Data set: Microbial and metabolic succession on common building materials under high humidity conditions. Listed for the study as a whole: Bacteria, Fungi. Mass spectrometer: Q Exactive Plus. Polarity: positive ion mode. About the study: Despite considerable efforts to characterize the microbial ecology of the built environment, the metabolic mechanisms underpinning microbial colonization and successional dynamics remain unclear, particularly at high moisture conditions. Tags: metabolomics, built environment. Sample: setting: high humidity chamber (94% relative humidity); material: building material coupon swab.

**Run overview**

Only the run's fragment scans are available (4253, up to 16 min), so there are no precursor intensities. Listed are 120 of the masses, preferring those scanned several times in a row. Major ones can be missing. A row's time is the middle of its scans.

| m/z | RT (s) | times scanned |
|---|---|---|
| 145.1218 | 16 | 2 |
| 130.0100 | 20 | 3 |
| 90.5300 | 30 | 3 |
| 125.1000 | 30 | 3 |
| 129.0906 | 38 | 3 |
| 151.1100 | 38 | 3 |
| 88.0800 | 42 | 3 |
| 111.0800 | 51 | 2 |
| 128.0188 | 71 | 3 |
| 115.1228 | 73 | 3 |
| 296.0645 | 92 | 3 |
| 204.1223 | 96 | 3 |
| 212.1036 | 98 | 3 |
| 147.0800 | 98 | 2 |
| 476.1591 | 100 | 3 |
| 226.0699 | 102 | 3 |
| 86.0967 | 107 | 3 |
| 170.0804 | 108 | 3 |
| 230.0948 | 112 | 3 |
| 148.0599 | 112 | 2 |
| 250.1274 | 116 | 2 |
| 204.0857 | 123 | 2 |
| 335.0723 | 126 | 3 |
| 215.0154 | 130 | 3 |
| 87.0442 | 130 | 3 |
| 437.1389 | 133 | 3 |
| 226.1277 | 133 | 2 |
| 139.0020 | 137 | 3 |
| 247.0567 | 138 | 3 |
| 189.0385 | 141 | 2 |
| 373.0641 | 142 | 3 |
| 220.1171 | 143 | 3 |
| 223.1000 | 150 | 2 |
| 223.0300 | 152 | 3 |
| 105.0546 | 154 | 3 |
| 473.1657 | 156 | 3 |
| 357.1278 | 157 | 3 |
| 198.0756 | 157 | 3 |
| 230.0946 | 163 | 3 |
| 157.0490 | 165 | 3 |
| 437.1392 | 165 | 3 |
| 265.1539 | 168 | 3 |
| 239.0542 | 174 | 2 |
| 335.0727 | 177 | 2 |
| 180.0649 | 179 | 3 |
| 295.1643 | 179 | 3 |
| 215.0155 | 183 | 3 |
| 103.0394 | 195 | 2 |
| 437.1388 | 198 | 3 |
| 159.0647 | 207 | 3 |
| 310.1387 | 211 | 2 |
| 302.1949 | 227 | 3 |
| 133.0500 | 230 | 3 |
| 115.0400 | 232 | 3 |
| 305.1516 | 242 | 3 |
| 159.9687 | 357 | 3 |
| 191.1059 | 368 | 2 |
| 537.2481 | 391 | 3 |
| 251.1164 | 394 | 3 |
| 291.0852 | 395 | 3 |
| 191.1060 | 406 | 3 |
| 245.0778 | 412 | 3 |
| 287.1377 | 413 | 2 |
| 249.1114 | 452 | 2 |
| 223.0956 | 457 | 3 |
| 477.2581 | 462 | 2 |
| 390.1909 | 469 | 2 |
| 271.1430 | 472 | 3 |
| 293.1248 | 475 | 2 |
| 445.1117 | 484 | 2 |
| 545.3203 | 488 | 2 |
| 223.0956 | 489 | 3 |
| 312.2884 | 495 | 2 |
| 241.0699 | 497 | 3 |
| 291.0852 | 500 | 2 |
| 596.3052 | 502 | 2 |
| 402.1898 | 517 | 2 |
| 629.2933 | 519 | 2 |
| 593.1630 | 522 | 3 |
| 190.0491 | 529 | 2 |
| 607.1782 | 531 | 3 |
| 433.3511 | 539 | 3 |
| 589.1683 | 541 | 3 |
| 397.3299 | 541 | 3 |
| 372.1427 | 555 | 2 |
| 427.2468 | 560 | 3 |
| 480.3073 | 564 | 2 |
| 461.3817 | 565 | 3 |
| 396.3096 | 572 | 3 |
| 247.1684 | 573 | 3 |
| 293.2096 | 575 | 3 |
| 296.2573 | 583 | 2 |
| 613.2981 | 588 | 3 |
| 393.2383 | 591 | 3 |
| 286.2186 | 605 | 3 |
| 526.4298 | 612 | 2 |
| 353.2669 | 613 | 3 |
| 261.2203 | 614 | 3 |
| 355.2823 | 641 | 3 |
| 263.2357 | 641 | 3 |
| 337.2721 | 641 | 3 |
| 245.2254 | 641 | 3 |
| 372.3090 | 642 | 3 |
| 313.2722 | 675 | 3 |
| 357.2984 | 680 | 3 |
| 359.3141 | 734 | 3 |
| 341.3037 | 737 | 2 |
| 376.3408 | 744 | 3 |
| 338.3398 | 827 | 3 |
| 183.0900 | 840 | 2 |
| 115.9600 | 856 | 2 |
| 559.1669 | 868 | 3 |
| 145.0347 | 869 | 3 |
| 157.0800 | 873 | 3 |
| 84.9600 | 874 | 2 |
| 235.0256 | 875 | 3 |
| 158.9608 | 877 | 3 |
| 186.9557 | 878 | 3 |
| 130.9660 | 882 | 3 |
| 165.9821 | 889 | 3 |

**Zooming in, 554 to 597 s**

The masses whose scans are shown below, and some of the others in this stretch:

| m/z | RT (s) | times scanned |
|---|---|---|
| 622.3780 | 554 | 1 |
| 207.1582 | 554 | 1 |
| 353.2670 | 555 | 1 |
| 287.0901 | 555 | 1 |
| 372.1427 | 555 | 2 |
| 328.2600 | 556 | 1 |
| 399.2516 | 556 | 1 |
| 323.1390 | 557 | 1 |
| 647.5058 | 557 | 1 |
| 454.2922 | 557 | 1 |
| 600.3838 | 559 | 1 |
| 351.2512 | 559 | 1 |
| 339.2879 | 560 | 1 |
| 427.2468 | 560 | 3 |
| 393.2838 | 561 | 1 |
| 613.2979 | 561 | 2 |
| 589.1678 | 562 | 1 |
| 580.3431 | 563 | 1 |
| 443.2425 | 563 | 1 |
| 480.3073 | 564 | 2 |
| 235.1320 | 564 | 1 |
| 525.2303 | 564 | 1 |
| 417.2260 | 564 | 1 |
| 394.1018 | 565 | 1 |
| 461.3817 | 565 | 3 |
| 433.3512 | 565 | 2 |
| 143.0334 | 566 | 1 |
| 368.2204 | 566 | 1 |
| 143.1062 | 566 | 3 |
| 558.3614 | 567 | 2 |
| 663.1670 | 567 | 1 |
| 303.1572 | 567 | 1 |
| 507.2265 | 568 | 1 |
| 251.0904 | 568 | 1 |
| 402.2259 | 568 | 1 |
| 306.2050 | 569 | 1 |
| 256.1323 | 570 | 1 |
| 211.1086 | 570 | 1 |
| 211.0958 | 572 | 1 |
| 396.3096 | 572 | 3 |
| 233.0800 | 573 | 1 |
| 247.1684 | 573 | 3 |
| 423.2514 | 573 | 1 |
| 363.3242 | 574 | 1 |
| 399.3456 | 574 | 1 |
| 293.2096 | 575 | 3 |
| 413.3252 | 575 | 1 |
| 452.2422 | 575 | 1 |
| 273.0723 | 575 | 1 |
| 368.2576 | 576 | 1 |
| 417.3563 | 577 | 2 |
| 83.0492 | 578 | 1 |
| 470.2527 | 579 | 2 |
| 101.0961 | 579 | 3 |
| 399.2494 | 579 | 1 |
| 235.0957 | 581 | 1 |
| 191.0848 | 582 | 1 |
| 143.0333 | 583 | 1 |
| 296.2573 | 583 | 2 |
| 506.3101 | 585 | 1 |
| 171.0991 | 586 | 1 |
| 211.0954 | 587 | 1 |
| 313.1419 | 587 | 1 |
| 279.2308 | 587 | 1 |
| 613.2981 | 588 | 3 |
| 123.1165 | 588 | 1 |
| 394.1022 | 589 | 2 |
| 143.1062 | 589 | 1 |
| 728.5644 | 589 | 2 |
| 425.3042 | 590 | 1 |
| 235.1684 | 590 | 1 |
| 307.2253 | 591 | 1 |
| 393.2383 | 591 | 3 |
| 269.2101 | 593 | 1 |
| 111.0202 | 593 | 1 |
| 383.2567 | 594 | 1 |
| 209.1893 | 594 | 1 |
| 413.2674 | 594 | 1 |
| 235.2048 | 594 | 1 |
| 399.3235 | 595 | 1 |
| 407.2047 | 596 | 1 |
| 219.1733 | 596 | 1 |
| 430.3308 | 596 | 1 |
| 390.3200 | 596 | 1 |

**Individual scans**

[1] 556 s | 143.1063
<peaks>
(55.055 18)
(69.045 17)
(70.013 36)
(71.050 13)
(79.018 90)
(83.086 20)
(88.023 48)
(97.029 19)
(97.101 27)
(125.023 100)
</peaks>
Ion C8H15O2+, likely [M+H]+ of C8H14O2; structure open. Some main peaks are unassigned, so the spectrum may be mixed.

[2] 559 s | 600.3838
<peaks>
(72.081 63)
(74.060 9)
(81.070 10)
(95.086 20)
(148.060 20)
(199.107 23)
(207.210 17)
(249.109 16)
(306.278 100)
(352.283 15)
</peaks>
Small ions: 95.086 C7H11+, 81.070 C6H9+, 74.060 C3H8NO+, 72.081 C4H10N+.

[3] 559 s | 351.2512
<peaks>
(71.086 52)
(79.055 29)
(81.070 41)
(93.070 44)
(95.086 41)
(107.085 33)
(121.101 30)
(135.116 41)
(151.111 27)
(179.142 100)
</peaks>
Composition C21H35O4+; not identified further.
Assigned peaks: 71.086 C5H11+; 79.055 C6H7+; 81.070 C6H9+; 93.070 C7H9+; 95.086 C7H11+; 107.085 C8H11+; 121.101 C9H13+; 135.116 C10H15+; 151.111 C10H15O+; 179.142 C12H19O+

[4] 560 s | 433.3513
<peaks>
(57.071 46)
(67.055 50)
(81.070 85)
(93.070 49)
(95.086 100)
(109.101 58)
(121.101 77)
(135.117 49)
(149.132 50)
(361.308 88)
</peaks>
Ion C24H49O6+, likely [M+H]+ of C24H48O6; structure open.
Assigned peaks: 57.071 C4H9+; 67.055 C5H7+; 81.070 C6H9+; 93.070 C7H9+; 95.086 C7H11+; 109.101 C8H13+; 121.101 C9H13+; 135.117 C10H15+; 149.132 C11H17+; 361.308 C24H41O2+
Structure candidates for C24H48O6 [M+H]+, most likely first: CCCCCCCC(O)C(O)CCC(O)C(O)CCCCCCCCCCC(=O)O (in silico) 0.06; Tetrasclerol F, CCCCCCCCCC(O)C(O)CCC(O)C(O)CCCCCCCCC(=O)O 0.04; other 0.90

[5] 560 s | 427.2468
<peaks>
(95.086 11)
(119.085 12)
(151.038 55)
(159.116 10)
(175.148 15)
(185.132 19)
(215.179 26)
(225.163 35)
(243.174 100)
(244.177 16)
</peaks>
Composition C26H35O5+; not identified further.
Assigned peaks: 95.086 C7H11+; 119.085 C9H11+; 151.038 C8H7O3+; 159.116 C12H15+; 175.148 C13H19+; 185.132 C14H17+; 215.179 C16H23+; 225.163 C17H21+; 243.174 C17H23O+

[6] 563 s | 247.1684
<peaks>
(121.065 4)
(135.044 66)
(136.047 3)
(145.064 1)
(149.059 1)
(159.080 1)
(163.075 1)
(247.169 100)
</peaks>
Composition C16H23O2+; not identified further.
Assigned peaks: 121.065 C8H9O+; 135.044 C8H7O2+; 247.169 precursor

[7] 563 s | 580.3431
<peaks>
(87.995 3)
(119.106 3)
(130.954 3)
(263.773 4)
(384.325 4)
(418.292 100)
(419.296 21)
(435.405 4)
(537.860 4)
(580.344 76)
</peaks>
[M+Na]+ of C29H51NO9; probably Epicoccamide, CC(CCCCCCCCCCCCCCOC1OC(CO)C(O)C(O)C1O)C(O)=C1C(=O)C(C)N(C)C1=O or a near isomer.
Assigned peaks: 418.292 C23H41NNaO4+; 580.344 precursor

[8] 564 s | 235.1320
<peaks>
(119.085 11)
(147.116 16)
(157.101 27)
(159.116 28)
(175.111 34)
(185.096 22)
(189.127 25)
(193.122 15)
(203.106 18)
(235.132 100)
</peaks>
Composition C14H19O3+; not identified further. Likely class: Pyrans.
Assigned peaks: 119.085 C9H11+; 147.116 C11H15+ (loss of C3H4O3); 157.101 C12H13+ (loss of C2H6O3); 159.116 C12H15+ (loss of C2H4O3); 175.111 C12H15O+ (loss of C2H4O2); 185.096 C13H13O+; 189.127 C13H17O+ (loss of CH2O2); 193.122 C12H17O2+ (loss of C2H2O); 203.106 C13H15O2+ (loss of CH4O); 235.132 precursor

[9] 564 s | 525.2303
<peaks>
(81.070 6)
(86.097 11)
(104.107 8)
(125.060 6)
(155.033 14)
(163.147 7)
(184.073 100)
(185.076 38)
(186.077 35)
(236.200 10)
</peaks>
Candidate ion formulas, none certain: C23H39N2NaO8P+ 0.08. Small ions: 163.147 C12H19+, 125.060 C7H9O2+, 104.107 C5H14NO+, 86.097 C5H12N+, 81.070 C6H9+.

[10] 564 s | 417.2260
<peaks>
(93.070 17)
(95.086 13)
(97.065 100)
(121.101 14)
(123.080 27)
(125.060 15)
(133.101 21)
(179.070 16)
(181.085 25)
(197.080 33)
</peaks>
Ion C24H33O6+, likely [M+H]+ of C24H32O6; structure open.
Assigned peaks: 93.070 C7H9+; 95.086 C7H11+; 97.065 C6H9O+; 121.101 C9H13+; 123.080 C8H11O+; 125.060 C7H9O2+; 133.101 C10H13+; 179.070 C10H11O3+; 181.085 C10H13O3+; 197.080 C10H13O4+
Structure candidates, most likely first: Verrucosidin, COc1c(C)c(C2(C)OC2C(C)=CC(C)=CC2(C)OC(C)C3(C)OC23)oc(=O)c1C as [M+H]+ 0.14; Penicyrone B, COc1c(C)c(C(C)(O)C=C(C)C(O)C(C)=CC2(C)OC(C)C3(C)OC23)oc(=O)c1C as [M+H-H2O]+ 0.12; COc1c(C)c(C(C)=CC2(C)OC2C(C)=CC2(C)OC(C)C3(C)OC23)oc(=O)c1C as [M+H]+ (in silico) 0.04; Verrucosidinol, COc1c(C)c(C(C)(O)C(O)C(C)=CC(C)=CC2(C)OC(C)C3(C)OC23)oc(=O)c1C as [M+H-H2O]+ 0.03; other 0.67

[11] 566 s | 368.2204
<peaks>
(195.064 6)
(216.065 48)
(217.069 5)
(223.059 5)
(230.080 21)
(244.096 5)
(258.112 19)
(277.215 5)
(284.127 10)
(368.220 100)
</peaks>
Composition C23H30NO3+; not identified further.
Assigned peaks: 216.065 C12H10NO3+; 230.080 C13H12NO3+; 244.096 C14H14NO3+; 258.112 C15H16NO3+; 284.127 C17H18NO3+ (loss of C6H12); 368.220 precursor

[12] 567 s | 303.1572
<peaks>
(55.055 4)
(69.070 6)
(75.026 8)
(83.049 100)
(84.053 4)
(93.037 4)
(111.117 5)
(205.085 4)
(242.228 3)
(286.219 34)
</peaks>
Small ions: 83.049 C5H7O+, 69.070 C5H9+.

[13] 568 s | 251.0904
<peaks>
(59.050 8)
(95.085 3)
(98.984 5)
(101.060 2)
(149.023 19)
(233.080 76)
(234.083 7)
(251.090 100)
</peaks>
Ion C13H15O5+, likely [M+H]+ of C13H14O5; structure open.
Assigned peaks: 59.050 C3H7O+; 149.023 C8H5O3+; 233.080 C13H13O4+ (loss of H2O); 251.090 precursor
Structure candidates for C13H14O5 [M+H]+, most likely first: Citrinin, CC1=c2c(C)c(O)c(C(=O)O)c(O)c2=COC1C 0.29; 4-(1,3-benzodioxol-5-yl)-3,3-dimethyl-4-oxobutanoic acid, CC(C)(CC(=O)O)C(=O)c1ccc2c(c1)OCO2 0.05; 4-(1,3-benzodioxol-5-yl)-2,3-dimethyl-4-oxobutanoic acid, CC(C(=O)O)C(C)C(=O)c1ccc2c(c1)OCO2 0.05; 4-(1,3-benzodioxol-5-yl)-2,2-dimethyl-4-oxobutanoic acid, CC(C)(CC(=O)c1ccc2c(c1)OCO2)C(=O)O 0.05; other 0.56

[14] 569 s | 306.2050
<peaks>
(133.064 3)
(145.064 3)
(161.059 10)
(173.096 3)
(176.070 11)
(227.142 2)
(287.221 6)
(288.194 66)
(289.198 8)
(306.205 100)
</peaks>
Ion C18H28NO3+, likely [M+H]+ of C18H27NO3; structure open.
Assigned peaks: 145.064 C10H9O+; 161.059 C10H9O2+; 173.096 C12H13O+; 176.070 C10H10NO2+; 288.194 C18H26NO2+ (loss of H2O); 306.205 precursor

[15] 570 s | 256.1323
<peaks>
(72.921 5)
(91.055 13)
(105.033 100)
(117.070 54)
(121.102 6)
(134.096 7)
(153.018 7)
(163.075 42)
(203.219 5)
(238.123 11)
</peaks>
Ion C16H18NO2+, likely [M+H]+ of C16H17NO2; structure open.
Assigned peaks: 91.055 C7H7+; 105.033 C7H5O+; 117.070 C9H9+; 121.102 C9H13+; 134.096 C9H12N+; 163.075 C10H11O2+ (loss of C6H7N); 238.123 C16H16NO+ (loss of H2O)

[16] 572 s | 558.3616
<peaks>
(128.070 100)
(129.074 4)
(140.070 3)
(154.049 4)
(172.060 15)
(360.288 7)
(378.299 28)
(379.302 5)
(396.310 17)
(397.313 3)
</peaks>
Ion C29H52NO9+, likely [M+H]+ of C29H51NO9; structure open. Likely class: Fatty Acyls.
Assigned peaks: 128.070 C6H10NO2+; 154.049 C7H8NO3+; 172.060 C7H10NO4+; 378.299 C23H40NO3+; 396.310 C23H42NO4+

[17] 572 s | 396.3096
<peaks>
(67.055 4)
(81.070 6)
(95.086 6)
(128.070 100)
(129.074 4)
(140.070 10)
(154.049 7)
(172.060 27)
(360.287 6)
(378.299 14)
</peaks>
Composition C23H42NO4+; not identified further.
Assigned peaks: 67.055 C5H7+; 81.070 C6H9+; 95.086 C7H11+; 128.070 C6H10NO2+; 140.070 C7H10NO2+; 154.049 C7H8NO3+; 172.060 C7H10NO4+; 378.299 C23H40NO3+ (loss of H2O)

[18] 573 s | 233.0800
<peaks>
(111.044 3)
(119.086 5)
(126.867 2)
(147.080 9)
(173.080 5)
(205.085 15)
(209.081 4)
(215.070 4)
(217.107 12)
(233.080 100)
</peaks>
Composition C13H13O4+; not identified further.
Assigned peaks: 111.044 C6H7O2+; 119.086 C9H11+; 147.080 C10H11O+ (loss of C3H2O3); 205.085 C12H13O3+ (loss of CO); 215.070 C13H11O3+ (loss of H2O); 233.080 precursor
Structure candidates, most likely first: Citrinin, CC1=C2C(=COC(C)C2C)C(=O)C(C(=O)O)=C1O as [M+H-H2O]+ 0.29; 4-ethyl-7-hydroxy-3-methyl-2-oxochromene-8-carbaldehyde, CCc1c(C)c(=O)oc2c(C=O)c(O)ccc12 as [M+H]+ 0.07; other 0.64

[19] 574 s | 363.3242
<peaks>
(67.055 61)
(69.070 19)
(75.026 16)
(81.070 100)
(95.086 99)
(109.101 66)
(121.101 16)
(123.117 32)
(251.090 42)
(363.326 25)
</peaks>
Composition C24H43O2+; not identified further.
Assigned peaks: 67.055 C5H7+; 69.070 C5H9+; 81.070 C6H9+; 95.086 C7H11+; 109.101 C8H13+; 121.101 C9H13+; 123.117 C9H15+; 363.326 precursor

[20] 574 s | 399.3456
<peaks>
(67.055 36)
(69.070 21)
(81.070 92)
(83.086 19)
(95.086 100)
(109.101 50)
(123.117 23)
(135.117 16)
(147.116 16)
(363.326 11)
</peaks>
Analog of 8-hydroxy-8-(3-octyloxiran-2-yl)octanoic acid (CCCCCCCCC1OC1C(O)CCCCCCC(=O)O); mass difference +84.0939, +C6H12. Likely C24H46O4, observed as [M+H]+. Treat the relationship as a lead only.
Assigned peaks: 67.055 C5H7+; 69.070 C5H9+; 81.070 C6H9+; 83.086 C6H11+; 95.086 C7H11+; 109.101 C8H13+; 123.117 C9H15+; 135.117 C10H15+; 363.326 C24H43O2+ (loss of 2 H2O)

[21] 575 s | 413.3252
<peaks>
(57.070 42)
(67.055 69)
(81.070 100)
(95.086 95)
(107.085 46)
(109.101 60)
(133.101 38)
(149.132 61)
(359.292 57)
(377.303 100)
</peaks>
Ion C24H45O5+, likely [M+H]+ of C24H44O5; structure open.
Assigned peaks: 57.070 C4H9+; 67.055 C5H7+; 81.070 C6H9+; 95.086 C7H11+; 107.085 C8H11+; 109.101 C8H13+; 133.101 C10H13+; 149.132 C11H17+

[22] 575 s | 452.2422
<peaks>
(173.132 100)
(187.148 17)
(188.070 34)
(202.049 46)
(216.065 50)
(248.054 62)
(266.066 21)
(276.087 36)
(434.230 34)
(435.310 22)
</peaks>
Tentative composition C27H34NO5+. Another ion of the same compound would help confirm this.
Assigned peaks: 173.132 C13H17+; 187.148 C14H19+; 188.070 C11H10NO2+; 202.049 C11H8NO3+; 216.065 C12H10NO3+; 248.054 C12H10NO5+; 276.087 C14H14NO5+

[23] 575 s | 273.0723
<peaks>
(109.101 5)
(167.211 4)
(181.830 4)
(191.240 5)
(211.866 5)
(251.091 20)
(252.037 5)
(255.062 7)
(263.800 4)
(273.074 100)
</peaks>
Mass differences fit H2O to 255.062.

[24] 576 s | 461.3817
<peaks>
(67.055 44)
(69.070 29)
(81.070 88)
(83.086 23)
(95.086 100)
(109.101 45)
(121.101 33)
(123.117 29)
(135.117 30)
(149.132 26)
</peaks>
Ion C26H53O6+, likely [M+H]+ of C26H52O6; structure open.
Assigned peaks: 67.055 C5H7+; 69.070 C5H9+; 81.070 C6H9+; 83.086 C6H11+; 95.086 C7H11+; 109.101 C8H13+; 121.101 C9H13+; 123.117 C9H15+; 135.117 C10H15+; 149.132 C11H17+
Structure candidates for C26H52O6 [M+H]+, most likely first: CCCCCCCCCC(O)C(O)CCC(O)C(O)CCCCCCCCCCC(=O)O (in silico) 0.09; 2,16,17,21-tetrahydroxyhexacosanoic acid, CCCCCC(O)CCCC(O)C(O)CCCCCCCCCCCCCC(O)C(=O)O 0.05; other 0.86

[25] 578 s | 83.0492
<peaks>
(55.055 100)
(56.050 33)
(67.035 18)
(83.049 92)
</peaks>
Composition C5H7O+; not identified further. May be an in-source fragment.
Assigned peaks: 55.055 C4H7+ (loss of CO); 83.049 precursor

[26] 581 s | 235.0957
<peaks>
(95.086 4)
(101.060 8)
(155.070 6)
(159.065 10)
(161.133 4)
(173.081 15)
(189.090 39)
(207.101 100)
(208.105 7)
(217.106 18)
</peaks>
Composition C13H15O4+; not identified further.
Assigned peaks: 101.060 C5H9O2+; 155.070 C8H11O3+ (loss of C5H4O); 159.065 C7H11O4+ (loss of C6H4); 189.090 C12H13O2+ (loss of CH2O2); 207.101 C12H15O3+ (loss of CO)

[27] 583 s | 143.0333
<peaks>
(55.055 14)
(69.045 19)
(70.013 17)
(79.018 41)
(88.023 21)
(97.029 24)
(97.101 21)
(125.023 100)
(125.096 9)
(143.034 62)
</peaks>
Ion C6H7O4+, likely [M+H]+ of C6H6O4; structure open.
Assigned peaks: 55.055 C4H7+ (loss of C2O4); 79.018 C5H3O+ (loss of CH2O2 + H2O); 97.029 C5H5O2+ (loss of CH2O2); 125.023 C6H5O3+ (loss of H2O); 143.034 precursor
Structure candidates for C6H6O4 [M+H]+, most likely first: 5-hydroxymethyl-2-furancarboxylic acid, O=C(O)c1ccc(CO)o1 0.35; other 0.65

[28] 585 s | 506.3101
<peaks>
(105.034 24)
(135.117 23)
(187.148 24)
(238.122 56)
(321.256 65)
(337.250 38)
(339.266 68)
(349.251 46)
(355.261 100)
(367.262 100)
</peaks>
Small ions: 135.117 C10H15+.

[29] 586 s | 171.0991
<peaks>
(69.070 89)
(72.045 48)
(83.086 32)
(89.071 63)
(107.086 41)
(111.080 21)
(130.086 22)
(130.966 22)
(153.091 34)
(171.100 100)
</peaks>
Small ions: 130.086 C6H12NO2+.

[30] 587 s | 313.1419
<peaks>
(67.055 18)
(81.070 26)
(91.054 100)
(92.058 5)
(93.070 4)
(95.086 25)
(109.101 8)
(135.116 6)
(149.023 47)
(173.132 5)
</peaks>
Tentatively Benzyl butyl phthalate, CCCCOC(=O)c1ccccc1C(=O)OCc1ccccc1 or a related isomer (C19H20O4, [M+H]+).
Assigned peaks: 67.055 C5H7+; 81.070 C6H9+; 91.054 C7H7+; 93.070 C7H9+; 95.086 C7H11+; 109.101 C8H13+; 135.116 C10H15+; 149.023 C8H5O3+; 173.132 C13H17+
Structure candidates for C19H20O4 [M+H]+, most likely first: Benzyl butyl phthalate, CCCCOC(=O)c1ccccc1C(=O)OCc1ccccc1 0.13; other 0.87

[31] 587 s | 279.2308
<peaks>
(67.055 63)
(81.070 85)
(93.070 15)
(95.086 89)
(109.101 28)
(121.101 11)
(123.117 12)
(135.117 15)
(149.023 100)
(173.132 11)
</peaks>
Composition C18H31O2+; not identified further.
Assigned peaks: 67.055 C5H7+; 81.070 C6H9+; 93.070 C7H9+; 95.086 C7H11+; 109.101 C8H13+; 121.101 C9H13+; 123.117 C9H15+; 135.117 C10H15+

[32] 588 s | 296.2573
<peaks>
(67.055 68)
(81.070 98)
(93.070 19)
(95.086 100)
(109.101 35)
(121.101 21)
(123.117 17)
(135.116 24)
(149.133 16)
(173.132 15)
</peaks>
Composition C18H34NO2+; not identified further.
Assigned peaks: 67.055 C5H7+; 81.070 C6H9+; 93.070 C7H9+; 95.086 C7H11+; 109.101 C8H13+; 121.101 C9H13+; 123.117 C9H15+; 135.116 C10H15+; 149.133 C11H17+

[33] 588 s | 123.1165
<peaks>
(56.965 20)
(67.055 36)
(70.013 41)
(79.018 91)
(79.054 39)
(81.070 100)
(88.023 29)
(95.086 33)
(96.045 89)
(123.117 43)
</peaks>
Composition C9H15+; not identified further.

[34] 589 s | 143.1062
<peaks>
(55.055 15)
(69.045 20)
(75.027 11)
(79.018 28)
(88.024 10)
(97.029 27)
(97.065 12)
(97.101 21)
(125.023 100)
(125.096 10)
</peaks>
Ion C8H15O2+, likely [M+H]+ of C8H14O2; structure open. Some main peaks are unassigned, so the spectrum may be mixed.

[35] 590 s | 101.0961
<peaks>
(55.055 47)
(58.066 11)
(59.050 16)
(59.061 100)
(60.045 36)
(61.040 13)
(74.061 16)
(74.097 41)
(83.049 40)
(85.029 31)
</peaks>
Ion C6H13O+, likely [M+H]+ of C6H12O; structure open. Some main peaks are unassigned, so the spectrum may be mixed.

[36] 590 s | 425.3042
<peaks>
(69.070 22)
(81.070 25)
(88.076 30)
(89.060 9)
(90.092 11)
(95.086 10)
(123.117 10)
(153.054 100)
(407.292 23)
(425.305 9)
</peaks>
Tentative composition C28H41O3+.
Assigned peaks: 69.070 C5H9+; 81.070 C6H9+; 95.086 C7H11+; 123.117 C9H15+; 153.054 C8H9O3+; 407.292 C28H39O2+ (loss of H2O); 425.305 precursor

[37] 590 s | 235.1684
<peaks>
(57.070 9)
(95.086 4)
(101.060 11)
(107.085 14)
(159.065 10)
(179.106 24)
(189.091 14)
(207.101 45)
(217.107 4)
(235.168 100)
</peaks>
Ion C15H23O2+, likely [M+H]+ of C15H22O2; structure open.

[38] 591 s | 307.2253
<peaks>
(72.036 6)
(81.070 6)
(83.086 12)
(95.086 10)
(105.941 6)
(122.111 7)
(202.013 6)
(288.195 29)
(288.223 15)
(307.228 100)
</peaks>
Tentative composition C19H31O3+.

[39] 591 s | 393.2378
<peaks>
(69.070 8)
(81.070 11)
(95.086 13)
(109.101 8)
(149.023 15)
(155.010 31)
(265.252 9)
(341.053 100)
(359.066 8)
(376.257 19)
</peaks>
Ion C19H38O6P+, likely [M+H]+ of C19H37O6P; structure open. Some main peaks are unassigned, so the spectrum may be mixed.

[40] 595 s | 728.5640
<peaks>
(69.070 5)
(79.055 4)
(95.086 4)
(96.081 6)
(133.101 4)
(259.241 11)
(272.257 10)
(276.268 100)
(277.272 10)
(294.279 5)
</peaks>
Lipid HexCer 35:2;O3 (C41H77NO9, [M+H]+); chains and positions are not fixed.
Assigned peaks: 69.070 C5H9+; 79.055 C6H7+; 95.086 C7H11+; 96.081 C6H10N+; 133.101 C10H13+; 259.241 C19H31+; 272.257 C16H34NO2+; 276.268 C19H34N+; 294.279 C19H36NO+

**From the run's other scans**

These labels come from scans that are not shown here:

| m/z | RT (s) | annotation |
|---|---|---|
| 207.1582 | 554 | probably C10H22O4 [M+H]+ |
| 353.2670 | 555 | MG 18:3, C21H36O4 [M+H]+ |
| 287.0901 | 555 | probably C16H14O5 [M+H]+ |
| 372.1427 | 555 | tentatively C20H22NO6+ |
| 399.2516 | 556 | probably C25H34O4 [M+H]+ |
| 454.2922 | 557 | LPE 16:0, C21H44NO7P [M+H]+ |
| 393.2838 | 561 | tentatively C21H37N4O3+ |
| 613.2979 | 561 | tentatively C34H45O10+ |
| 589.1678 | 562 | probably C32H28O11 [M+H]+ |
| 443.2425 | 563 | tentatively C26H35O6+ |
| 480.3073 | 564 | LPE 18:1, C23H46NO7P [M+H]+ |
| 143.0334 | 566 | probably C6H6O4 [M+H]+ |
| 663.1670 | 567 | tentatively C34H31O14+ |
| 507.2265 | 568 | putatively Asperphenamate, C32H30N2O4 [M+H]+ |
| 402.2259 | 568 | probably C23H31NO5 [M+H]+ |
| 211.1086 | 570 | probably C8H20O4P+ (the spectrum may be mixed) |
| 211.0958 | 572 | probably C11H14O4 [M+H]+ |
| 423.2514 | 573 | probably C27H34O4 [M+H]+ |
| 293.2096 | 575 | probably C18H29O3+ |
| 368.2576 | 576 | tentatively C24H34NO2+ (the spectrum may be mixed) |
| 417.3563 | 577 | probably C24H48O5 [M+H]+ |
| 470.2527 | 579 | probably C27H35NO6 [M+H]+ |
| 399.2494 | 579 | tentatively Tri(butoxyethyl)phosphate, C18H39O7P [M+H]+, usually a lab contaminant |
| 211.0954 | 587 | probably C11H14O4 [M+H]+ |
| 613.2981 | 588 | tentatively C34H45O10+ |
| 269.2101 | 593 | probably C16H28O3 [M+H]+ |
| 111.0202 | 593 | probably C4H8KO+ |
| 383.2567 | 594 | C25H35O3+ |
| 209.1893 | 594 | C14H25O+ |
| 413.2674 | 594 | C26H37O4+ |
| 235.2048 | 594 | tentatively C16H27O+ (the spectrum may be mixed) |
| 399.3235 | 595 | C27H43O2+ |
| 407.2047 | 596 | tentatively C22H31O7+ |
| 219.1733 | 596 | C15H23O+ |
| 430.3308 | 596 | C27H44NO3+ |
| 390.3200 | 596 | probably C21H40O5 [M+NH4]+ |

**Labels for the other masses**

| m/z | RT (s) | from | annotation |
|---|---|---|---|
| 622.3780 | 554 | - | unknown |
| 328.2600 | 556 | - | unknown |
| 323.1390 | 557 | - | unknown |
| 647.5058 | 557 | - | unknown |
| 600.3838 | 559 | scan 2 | unknown |
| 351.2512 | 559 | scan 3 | C21H35O4+ |
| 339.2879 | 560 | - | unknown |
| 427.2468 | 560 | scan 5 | C26H35O5+ |
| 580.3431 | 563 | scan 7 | likely Epicoccamide or an isomer, C29H51NO9 [M+Na]+ |
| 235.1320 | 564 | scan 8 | C14H19O3+ |
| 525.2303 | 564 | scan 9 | unknown |
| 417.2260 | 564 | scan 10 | probably C24H32O6 [M+H]+ |
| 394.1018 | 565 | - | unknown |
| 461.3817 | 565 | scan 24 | probably C26H52O6 [M+H]+ |
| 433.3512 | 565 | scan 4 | probably C24H48O6 [M+H]+ |
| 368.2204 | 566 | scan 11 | C23H30NO3+ |
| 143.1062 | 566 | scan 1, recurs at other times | probably C8H14O2 [M+H]+ (the spectrum may be mixed) (perhaps background, or a peak's tail) |
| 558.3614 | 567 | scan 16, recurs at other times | probably C29H51NO9 [M+H]+ (perhaps background, or a peak's tail) |
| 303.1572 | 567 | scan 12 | unknown |
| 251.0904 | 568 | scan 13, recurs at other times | probably C13H14O5 [M+H]+ (perhaps background, or a peak's tail) |
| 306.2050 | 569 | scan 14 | probably C18H27NO3 [M+H]+ |
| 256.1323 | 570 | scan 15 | probably C16H17NO2 [M+H]+ |
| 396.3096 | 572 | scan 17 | C23H42NO4+ |
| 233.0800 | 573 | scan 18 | C13H13O4+ |
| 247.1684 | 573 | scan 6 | C16H23O2+ |
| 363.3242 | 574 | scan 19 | C24H43O2+ |
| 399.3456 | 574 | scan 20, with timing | probably [M+H-H2O]+ of the molecule that gives 417.3563 (C24H48O5) |
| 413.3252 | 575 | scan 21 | probably C24H44O5 [M+H]+ |
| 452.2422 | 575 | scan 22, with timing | probably [M+H-H2O]+ of the molecule that gives 470.2527 (C27H35NO6) |
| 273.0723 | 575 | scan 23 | unknown |
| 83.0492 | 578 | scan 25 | probably C5H7O+ |
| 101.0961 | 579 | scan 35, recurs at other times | probably C6H12O [M+H]+ (the spectrum may be mixed) (perhaps background, or a peak's tail) |
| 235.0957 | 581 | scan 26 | C13H15O4+ |
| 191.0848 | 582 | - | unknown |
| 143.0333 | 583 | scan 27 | probably C6H6O4 [M+H]+ |
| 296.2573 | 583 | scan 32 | C18H34NO2+ |
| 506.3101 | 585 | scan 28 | unknown |
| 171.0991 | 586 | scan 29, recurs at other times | unknown (perhaps background, or a peak's tail) |
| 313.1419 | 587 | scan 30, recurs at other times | tentatively Benzyl butyl phthalate or an isomer, C19H20O4 [M+H]+, usually a lab contaminant (perhaps background, or a peak's tail) |
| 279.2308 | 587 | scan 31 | C18H31O2+ |
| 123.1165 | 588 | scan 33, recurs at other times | probably C9H15+ (perhaps background, or a peak's tail) |
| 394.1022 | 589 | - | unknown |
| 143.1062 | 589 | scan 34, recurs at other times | probably C8H14O2 [M+H]+ (the spectrum may be mixed) (perhaps background, or a peak's tail) |
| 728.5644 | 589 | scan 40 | HexCer 35:2;O3, C41H77NO9 [M+H]+ |
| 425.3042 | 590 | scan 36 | tentatively C28H41O3+ |
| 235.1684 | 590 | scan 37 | probably C15H22O2 [M+H]+ |
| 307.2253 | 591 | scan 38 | tentatively C19H31O3+ |
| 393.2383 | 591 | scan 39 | probably C19H37O6P [M+H]+ (the spectrum may be mixed) |

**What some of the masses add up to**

- At 577 s, 2 masses probably come from one molecule, C24H48O5: 417.3563 [M+H]+ and 399.3456 [M+H-H2O]+.
- At 579 s, 2 masses probably come from one molecule, C27H35NO6: 470.2527 [M+H]+ and 452.2422 [M+H-H2O]+.